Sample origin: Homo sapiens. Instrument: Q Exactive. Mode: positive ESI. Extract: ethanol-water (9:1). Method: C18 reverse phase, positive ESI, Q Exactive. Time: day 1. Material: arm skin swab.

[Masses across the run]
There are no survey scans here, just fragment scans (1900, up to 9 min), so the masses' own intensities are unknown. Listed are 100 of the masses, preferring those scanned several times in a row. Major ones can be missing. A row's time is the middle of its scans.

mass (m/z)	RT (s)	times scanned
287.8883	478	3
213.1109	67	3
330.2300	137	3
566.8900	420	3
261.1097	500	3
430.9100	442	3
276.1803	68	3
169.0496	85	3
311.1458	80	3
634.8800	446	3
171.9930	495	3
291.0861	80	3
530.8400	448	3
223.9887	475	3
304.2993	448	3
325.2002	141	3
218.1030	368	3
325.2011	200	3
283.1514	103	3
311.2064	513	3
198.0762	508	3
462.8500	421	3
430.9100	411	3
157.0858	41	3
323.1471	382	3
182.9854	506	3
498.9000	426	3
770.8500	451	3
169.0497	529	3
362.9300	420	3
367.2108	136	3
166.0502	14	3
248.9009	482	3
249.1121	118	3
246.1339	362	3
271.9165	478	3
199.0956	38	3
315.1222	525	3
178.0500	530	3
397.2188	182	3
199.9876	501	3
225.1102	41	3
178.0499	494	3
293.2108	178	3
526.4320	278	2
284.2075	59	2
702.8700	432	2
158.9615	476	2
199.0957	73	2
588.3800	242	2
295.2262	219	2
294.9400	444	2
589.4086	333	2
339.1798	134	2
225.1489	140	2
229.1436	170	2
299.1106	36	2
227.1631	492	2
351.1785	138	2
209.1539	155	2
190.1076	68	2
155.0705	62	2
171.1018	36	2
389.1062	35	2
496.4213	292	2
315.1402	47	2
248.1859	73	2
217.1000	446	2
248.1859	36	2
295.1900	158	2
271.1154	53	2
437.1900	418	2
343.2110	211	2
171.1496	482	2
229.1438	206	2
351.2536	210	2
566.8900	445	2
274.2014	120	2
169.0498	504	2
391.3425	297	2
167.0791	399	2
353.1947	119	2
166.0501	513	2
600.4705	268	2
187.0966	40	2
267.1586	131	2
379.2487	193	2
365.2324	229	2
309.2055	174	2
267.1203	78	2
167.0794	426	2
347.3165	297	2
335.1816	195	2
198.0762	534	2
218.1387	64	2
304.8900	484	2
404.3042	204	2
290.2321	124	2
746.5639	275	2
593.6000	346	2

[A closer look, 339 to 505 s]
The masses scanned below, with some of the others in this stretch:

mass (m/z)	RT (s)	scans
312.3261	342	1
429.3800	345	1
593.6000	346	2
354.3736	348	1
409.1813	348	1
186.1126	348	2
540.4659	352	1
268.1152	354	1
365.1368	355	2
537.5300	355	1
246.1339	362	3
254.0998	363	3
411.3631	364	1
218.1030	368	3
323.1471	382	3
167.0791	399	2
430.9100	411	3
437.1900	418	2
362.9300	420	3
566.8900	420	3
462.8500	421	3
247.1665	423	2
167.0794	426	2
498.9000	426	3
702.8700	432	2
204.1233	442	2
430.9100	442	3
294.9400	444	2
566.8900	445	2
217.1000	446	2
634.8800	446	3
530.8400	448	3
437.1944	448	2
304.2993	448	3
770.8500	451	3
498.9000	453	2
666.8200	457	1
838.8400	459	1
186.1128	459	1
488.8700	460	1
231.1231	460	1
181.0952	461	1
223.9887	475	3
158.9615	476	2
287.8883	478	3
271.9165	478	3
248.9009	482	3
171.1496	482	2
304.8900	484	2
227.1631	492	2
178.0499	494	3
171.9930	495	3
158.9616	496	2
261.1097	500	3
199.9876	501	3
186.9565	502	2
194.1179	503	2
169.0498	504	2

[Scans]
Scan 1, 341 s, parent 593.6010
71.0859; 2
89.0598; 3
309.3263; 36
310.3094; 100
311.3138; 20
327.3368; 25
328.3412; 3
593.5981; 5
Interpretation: [M+H]+ of C38H76N2O2; probably CCCCCCCCCCCCCCCCCC(=O)NCCNC(=O)CCCCCCCCCCCCCCCCC or a near isomer.
Peak formulas, by exact mass: 593.5981 = precursor | 327.3368 = C20H43N2O+ | 310.3094 = C20H40NO+ | 309.3263 = C20H41N2+

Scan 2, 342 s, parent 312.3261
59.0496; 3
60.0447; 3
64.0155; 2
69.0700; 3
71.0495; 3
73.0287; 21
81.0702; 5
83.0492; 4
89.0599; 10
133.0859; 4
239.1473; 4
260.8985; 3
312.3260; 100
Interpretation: Ion formula C20H42NO+; adduct and structure open. This scan alone may not settle the call.

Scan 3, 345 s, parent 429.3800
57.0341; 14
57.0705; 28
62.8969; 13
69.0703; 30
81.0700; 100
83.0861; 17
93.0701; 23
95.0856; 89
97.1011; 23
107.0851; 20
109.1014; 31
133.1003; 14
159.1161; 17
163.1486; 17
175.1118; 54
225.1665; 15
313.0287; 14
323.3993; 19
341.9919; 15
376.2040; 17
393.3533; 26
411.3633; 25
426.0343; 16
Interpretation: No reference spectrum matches. Ranked ion formulas (unconfirmed): C23H49N4O3+, score 0.36. Fragments with one fitting formula: 163.1486 C12H19+, 109.1014 C8H13+, 107.0851 C8H11+, 97.1011 C7H13+, 95.0856 C7H11+, 93.0701 C7H9+, 83.0861 C6H11+, 81.0700 C6H9+, 69.0703 C5H9+, 57.0705 C4H9+, 57.0341 C3H5O+.

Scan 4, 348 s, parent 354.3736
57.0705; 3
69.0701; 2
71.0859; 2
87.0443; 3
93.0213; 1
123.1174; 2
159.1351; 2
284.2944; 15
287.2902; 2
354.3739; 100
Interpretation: Tentatively N-(3-methylbutyl)octadecanamide, CCCCCCCCCCCCCCCCCC(=O)NCCC(C)C or a related isomer (C23H47NO, [M+H]+).
Peak formulas, by exact mass: 354.3739 = precursor | 284.2944 = C18H38NO+ (C5H10 lost) | 123.1174 = C9H15+ | 71.0859 = C5H11+ | 69.0701 = C5H9+ | 57.0705 = C4H9+
Candidates for C23H47NO [M+H]+, with the chance of each: N-(3-methylbutyl)octadecanamide, CCCCCCCCCCCCCCCCCC(=O)NCCC(C)C: 0.25 | amylamine-C18:0, CCCCCCCCCCCCCCCCCC(=O)NCCCCC: 0.04 | CCCCCCCCCCCCCCCCCC(=O)NCC(C)CC (in silico): 0.03 | none of these: 0.68

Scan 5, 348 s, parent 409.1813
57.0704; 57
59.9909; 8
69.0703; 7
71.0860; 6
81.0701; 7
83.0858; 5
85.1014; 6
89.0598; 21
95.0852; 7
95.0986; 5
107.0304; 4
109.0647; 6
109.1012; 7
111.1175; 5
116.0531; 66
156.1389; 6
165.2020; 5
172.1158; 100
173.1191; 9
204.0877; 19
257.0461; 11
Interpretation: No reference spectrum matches. No confident formula. Fragments with one fitting formula: 156.1389 C9H18NO+, 111.1175 C8H15+, 109.1012 C8H13+, 95.0852 C7H11+, 89.0598 C4H9O2+, 85.1014 C6H13+, 81.0701 C6H9+, 71.0860 C5H11+, 69.0703 C5H9+, 57.0704 C4H9+. Possible markers: 89.0598 (polyethylene glycol unit).

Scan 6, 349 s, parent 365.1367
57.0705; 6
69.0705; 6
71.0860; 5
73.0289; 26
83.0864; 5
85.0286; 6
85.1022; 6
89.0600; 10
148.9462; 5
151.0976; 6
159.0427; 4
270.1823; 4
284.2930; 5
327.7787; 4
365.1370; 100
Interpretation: Tentatively Di(propylene glycol) dibenzoate, CC(COCC(C)OC(=O)c1ccccc1)OC(=O)c1ccccc1 (C20H22O5, [M+Na]+). Another ion of the same compound would help confirm this.
Peak formulas, by exact mass: 365.1370 = precursor | 159.0427 = C8H8NaO2+ | 151.0976 = C6H15O4+ | 85.1022 = C6H13+ | 85.0286 = C4H5O2+ | 83.0864 = C6H11+ | 73.0289 = C3H5O2+ | 71.0860 = C5H11+ | 69.0705 = C5H9+ | 57.0705 = C4H9+

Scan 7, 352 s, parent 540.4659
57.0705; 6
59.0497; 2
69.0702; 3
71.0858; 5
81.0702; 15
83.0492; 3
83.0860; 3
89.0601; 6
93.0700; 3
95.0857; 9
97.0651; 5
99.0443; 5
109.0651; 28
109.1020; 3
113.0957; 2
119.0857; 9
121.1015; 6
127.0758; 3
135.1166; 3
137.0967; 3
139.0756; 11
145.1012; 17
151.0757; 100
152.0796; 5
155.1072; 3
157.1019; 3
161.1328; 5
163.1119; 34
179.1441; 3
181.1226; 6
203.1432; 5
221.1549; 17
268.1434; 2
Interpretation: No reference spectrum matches. Ranked ion formulas (unconfirmed): C32H62NO5+, score 0.39. Fragments with one fitting formula: 145.1012 C11H13+, 119.0857 C9H11+, 95.0857 C7H11+, 89.0601 C4H9O2+, 81.0702 C6H9+, 71.0858 C5H11+, 57.0705 C4H9+.

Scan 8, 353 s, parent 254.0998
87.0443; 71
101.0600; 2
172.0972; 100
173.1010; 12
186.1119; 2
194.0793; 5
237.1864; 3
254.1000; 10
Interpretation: Tentatively 2-[acetyl(2-acetyloxyethyl)amino]ethyl acetate, CC(=O)OCCN(CCOC(C)=O)C(C)=O (C10H17NO5, [M+Na]+).
Peak formulas, by exact mass: 254.1000 = precursor | 194.0793 = C8H13NNaO3+ (C2H4O2 lost) | 172.0972 = C8H14NO3+ (C2H3NaO2 lost) | 87.0443 = C4H7O2+
Candidates for C10H17NO5 [M+Na]+, with the chance of each: 2-[acetyl(2-acetyloxyethyl)amino]ethyl acetate, CC(=O)OCCN(CCOC(C)=O)C(C)=O: 0.65 | none of these: 0.35

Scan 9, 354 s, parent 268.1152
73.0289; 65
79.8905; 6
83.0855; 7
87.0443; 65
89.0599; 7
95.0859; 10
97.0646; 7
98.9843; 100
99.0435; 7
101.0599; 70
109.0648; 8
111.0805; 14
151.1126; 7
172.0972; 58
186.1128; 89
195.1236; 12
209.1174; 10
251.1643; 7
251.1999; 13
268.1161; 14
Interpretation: Likely formula C11H19NO5 ([M+Na]+, ion C11H19NNaO5+). Another ion of the same compound would help confirm this.
Peak formulas, by exact mass: 268.1161 = precursor | 186.1128 = C9H16NO3+ (C2H3NaO2 lost) | 172.0972 = C8H14NO3+ (C3H5NaO2 lost) | 151.1126 = C10H15O+ | 111.0805 = C7H11O+ | 109.0648 = C7H9O+ | 101.0599 = C5H9O2+ | 99.0435 = C5H7O2+ | 97.0646 = C6H9O+ | 95.0859 = C7H11+ | 89.0599 = C4H9O2+ | 87.0443 = C4H7O2+ | 83.0855 = C6H11+ | 73.0289 = C3H5O2+

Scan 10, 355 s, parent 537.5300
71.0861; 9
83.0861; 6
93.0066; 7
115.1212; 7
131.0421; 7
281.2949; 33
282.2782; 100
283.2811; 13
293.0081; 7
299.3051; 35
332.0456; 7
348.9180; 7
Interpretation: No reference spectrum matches. No confident formula. Fragments with one fitting formula: 83.0861 C6H11+, 71.0861 C5H11+.

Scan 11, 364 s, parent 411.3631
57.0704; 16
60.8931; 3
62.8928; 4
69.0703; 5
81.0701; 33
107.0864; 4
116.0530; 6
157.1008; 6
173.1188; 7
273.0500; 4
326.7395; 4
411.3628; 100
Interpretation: Best ion formula, uncertain: C29H47O+.
Peak formulas, by exact mass: 411.3628 = precursor | 157.1008 = C12H13+ | 107.0864 = C8H11+ | 81.0701 = C6H9+ | 69.0703 = C5H9+ | 57.0704 = C4H9+
Candidates for C29H46O [M+H]+, with the chance of each: Stigmasta-3,5-dien-7-one, CCC(CCC(C)C1CCC2C3C(=O)C=C4C=CCCC4(C)C3CCC12C)C(C)C: 0.14 | none of these: 0.86

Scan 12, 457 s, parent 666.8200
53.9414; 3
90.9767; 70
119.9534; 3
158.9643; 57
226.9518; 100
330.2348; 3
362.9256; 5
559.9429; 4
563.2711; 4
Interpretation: Reads as inorganic or metal-containing ion.

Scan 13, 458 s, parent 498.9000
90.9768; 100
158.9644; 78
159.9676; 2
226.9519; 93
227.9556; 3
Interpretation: Reads as salt cluster ion.

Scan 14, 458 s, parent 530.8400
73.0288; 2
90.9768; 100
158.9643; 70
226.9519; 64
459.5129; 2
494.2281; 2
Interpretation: Probably not a sample metabolite as such: salt cluster ion, C5H9O12Cl2Na7K+.

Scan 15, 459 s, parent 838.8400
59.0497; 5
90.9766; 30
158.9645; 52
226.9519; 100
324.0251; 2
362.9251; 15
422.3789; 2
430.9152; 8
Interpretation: Reads as salt cluster ion. This scan alone may not settle the call.

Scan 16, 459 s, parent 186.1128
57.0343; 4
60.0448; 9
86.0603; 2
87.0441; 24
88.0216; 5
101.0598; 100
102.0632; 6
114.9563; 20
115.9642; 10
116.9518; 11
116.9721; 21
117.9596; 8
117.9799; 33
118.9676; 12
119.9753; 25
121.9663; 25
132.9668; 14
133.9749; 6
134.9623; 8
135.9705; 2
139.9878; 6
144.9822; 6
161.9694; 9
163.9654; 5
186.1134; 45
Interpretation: Best ion formula, uncertain: C9H16NO3+.

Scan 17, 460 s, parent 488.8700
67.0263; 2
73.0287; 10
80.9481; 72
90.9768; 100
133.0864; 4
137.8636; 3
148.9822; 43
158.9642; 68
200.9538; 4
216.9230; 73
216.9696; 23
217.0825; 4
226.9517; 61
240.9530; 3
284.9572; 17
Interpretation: Reads as inorganic or metal-containing ion.

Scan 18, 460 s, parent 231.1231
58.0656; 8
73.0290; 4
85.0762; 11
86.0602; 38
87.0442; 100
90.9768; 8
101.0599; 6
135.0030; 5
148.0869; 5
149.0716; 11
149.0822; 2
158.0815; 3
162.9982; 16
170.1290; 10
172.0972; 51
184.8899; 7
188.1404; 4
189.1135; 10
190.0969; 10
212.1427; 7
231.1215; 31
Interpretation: Ion formula C12H15N4O+; adduct and structure open. This scan alone may not settle the call.

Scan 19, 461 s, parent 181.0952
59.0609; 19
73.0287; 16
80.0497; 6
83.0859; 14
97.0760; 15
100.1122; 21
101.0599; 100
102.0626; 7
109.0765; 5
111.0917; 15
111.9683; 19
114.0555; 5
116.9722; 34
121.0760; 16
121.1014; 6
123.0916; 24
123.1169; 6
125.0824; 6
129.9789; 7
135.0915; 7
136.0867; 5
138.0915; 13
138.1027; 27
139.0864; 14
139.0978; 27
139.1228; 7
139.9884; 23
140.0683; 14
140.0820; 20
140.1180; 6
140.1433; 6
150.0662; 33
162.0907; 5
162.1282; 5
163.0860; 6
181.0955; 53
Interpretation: Best ion formula, uncertain: C7H14N2NaO2+. This spectrum alone may not be enough to confirm it.
Peak formulas, by exact mass: 181.0955 = precursor | 140.0683 = C5H11NNaO2+ (C2H3N lost) | 139.0864 = C7H11N2O+ | 121.0760 = C7H9N2+ | 114.0555 = C5H8NO2+ (C2H6NNa lost) | 111.0917 = C6H11N2+ (CH3NaO2 lost) | 109.0765 = C6H9N2+ | 101.0599 = C5H9O2+ (C2H5N2Na lost) | 100.1122 = C6H14N+ (CNNaO2 lost) | 97.0760 = C5H9N2+ (C2H5NaO2 lost) | 83.0859 = C6H11+ (CH3N2NaO2 lost) | 80.0497 = C5H6N+ | 73.0287 = C3H5O2+ | 59.0609 = C2H7N2+

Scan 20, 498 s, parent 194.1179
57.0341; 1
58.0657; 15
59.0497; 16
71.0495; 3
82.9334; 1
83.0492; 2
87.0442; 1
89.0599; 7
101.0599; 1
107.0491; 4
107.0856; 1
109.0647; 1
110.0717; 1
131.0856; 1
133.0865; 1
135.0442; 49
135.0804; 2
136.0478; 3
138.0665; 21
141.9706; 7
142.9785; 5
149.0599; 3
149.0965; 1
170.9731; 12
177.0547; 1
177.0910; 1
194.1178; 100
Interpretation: Likely formula C11H15NO2 ([M+H]+, ion C11H16NO2+).
Peak formulas, by exact mass: 194.1178 = precursor | 149.0599 = C9H9O2+ (C2H7N lost) | 135.0804 = C9H11O+ (C2H5NO lost) | 135.0442 = C8H7O2+ (C3H9N lost) | 107.0491 = C7H7O+ (C4H9NO lost) | 83.0492 = C5H7O+ | 71.0495 = C4H7O+ | 59.0497 = C3H7O+ | 58.0657 = C3H8N+
Candidates, with the chance of each: (4-carboxyphenyl)methyl-trimethylazanium, C[N+](C)(C)Cc1ccc(C(=O)O)cc1 as [M]+: 0.04 | 4-(2-aminobutyl)benzoic acid, CCC(N)Cc1ccc(C(=O)O)cc1 as [M+H]+: 0.04 | 1,3-Benzodioxolylbutanamine, CCC(N)Cc1ccc2c(c1)OCO2 as [M+H]+: 0.04 | none of these: 0.88

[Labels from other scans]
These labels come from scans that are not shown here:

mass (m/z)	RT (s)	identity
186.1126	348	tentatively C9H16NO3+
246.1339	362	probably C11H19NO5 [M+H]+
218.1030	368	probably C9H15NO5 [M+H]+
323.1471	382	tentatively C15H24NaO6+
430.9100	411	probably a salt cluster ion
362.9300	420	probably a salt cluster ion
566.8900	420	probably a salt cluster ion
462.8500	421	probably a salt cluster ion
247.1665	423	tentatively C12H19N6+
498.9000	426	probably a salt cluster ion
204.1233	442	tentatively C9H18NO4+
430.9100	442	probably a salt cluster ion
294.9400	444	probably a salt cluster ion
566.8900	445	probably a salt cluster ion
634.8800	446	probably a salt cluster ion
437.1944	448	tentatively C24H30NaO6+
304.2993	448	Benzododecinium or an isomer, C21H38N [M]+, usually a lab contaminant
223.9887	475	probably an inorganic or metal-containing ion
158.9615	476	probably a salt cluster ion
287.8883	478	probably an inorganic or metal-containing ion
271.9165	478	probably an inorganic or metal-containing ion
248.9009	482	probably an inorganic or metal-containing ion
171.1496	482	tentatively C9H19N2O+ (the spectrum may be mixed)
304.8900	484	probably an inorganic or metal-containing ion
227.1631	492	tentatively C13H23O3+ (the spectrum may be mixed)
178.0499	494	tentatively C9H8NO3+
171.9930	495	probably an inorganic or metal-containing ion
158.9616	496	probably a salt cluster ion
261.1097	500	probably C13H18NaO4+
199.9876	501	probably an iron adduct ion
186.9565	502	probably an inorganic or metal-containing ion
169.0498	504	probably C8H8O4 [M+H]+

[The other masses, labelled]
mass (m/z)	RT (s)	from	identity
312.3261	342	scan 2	probably C20H42NO+
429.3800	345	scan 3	unlabelled
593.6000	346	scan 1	likely CCCCCCCCCCCCCCCCCC(=O)NCCNC(=O)CCCCCCCCCCCCCCCCC or an isomer, C38H76N2O2 [M+H]+, usually a lab contaminant
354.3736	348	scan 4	tentatively N-(3-methylbutyl)octadecanamide or an isomer, C23H47NO [M+H]+
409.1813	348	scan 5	unlabelled
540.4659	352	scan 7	unlabelled
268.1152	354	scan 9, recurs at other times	probably C11H19NO5 [M+Na]+ (perhaps background, or a peak's tail)
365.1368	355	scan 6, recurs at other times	tentatively Di(propylene glycol) dibenzoate, C20H22O5 [M+Na]+, usually a lab contaminant (perhaps background, or a peak's tail)
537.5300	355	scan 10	unlabelled
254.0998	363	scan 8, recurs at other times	tentatively 2-[acetyl(2-acetyloxyethyl)amino]ethyl acetate, C10H17NO5 [M+Na]+, usually a lab contaminant (perhaps background, or a peak's tail)
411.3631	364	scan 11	tentatively C29H47O+
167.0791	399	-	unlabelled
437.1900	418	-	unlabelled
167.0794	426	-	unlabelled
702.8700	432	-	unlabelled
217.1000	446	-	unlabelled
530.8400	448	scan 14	probably a salt cluster ion
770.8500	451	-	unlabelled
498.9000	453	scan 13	probably a salt cluster ion
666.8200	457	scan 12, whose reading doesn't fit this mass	unlabelled
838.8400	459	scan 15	probably a salt cluster ion
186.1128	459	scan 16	tentatively C9H16NO3+
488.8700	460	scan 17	probably an inorganic or metal-containing ion
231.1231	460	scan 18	probably C12H15N4O+
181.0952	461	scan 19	tentatively C7H14N2NaO2+
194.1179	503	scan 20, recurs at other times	probably C11H15NO2 [M+H]+ (perhaps background, or a peak's tail)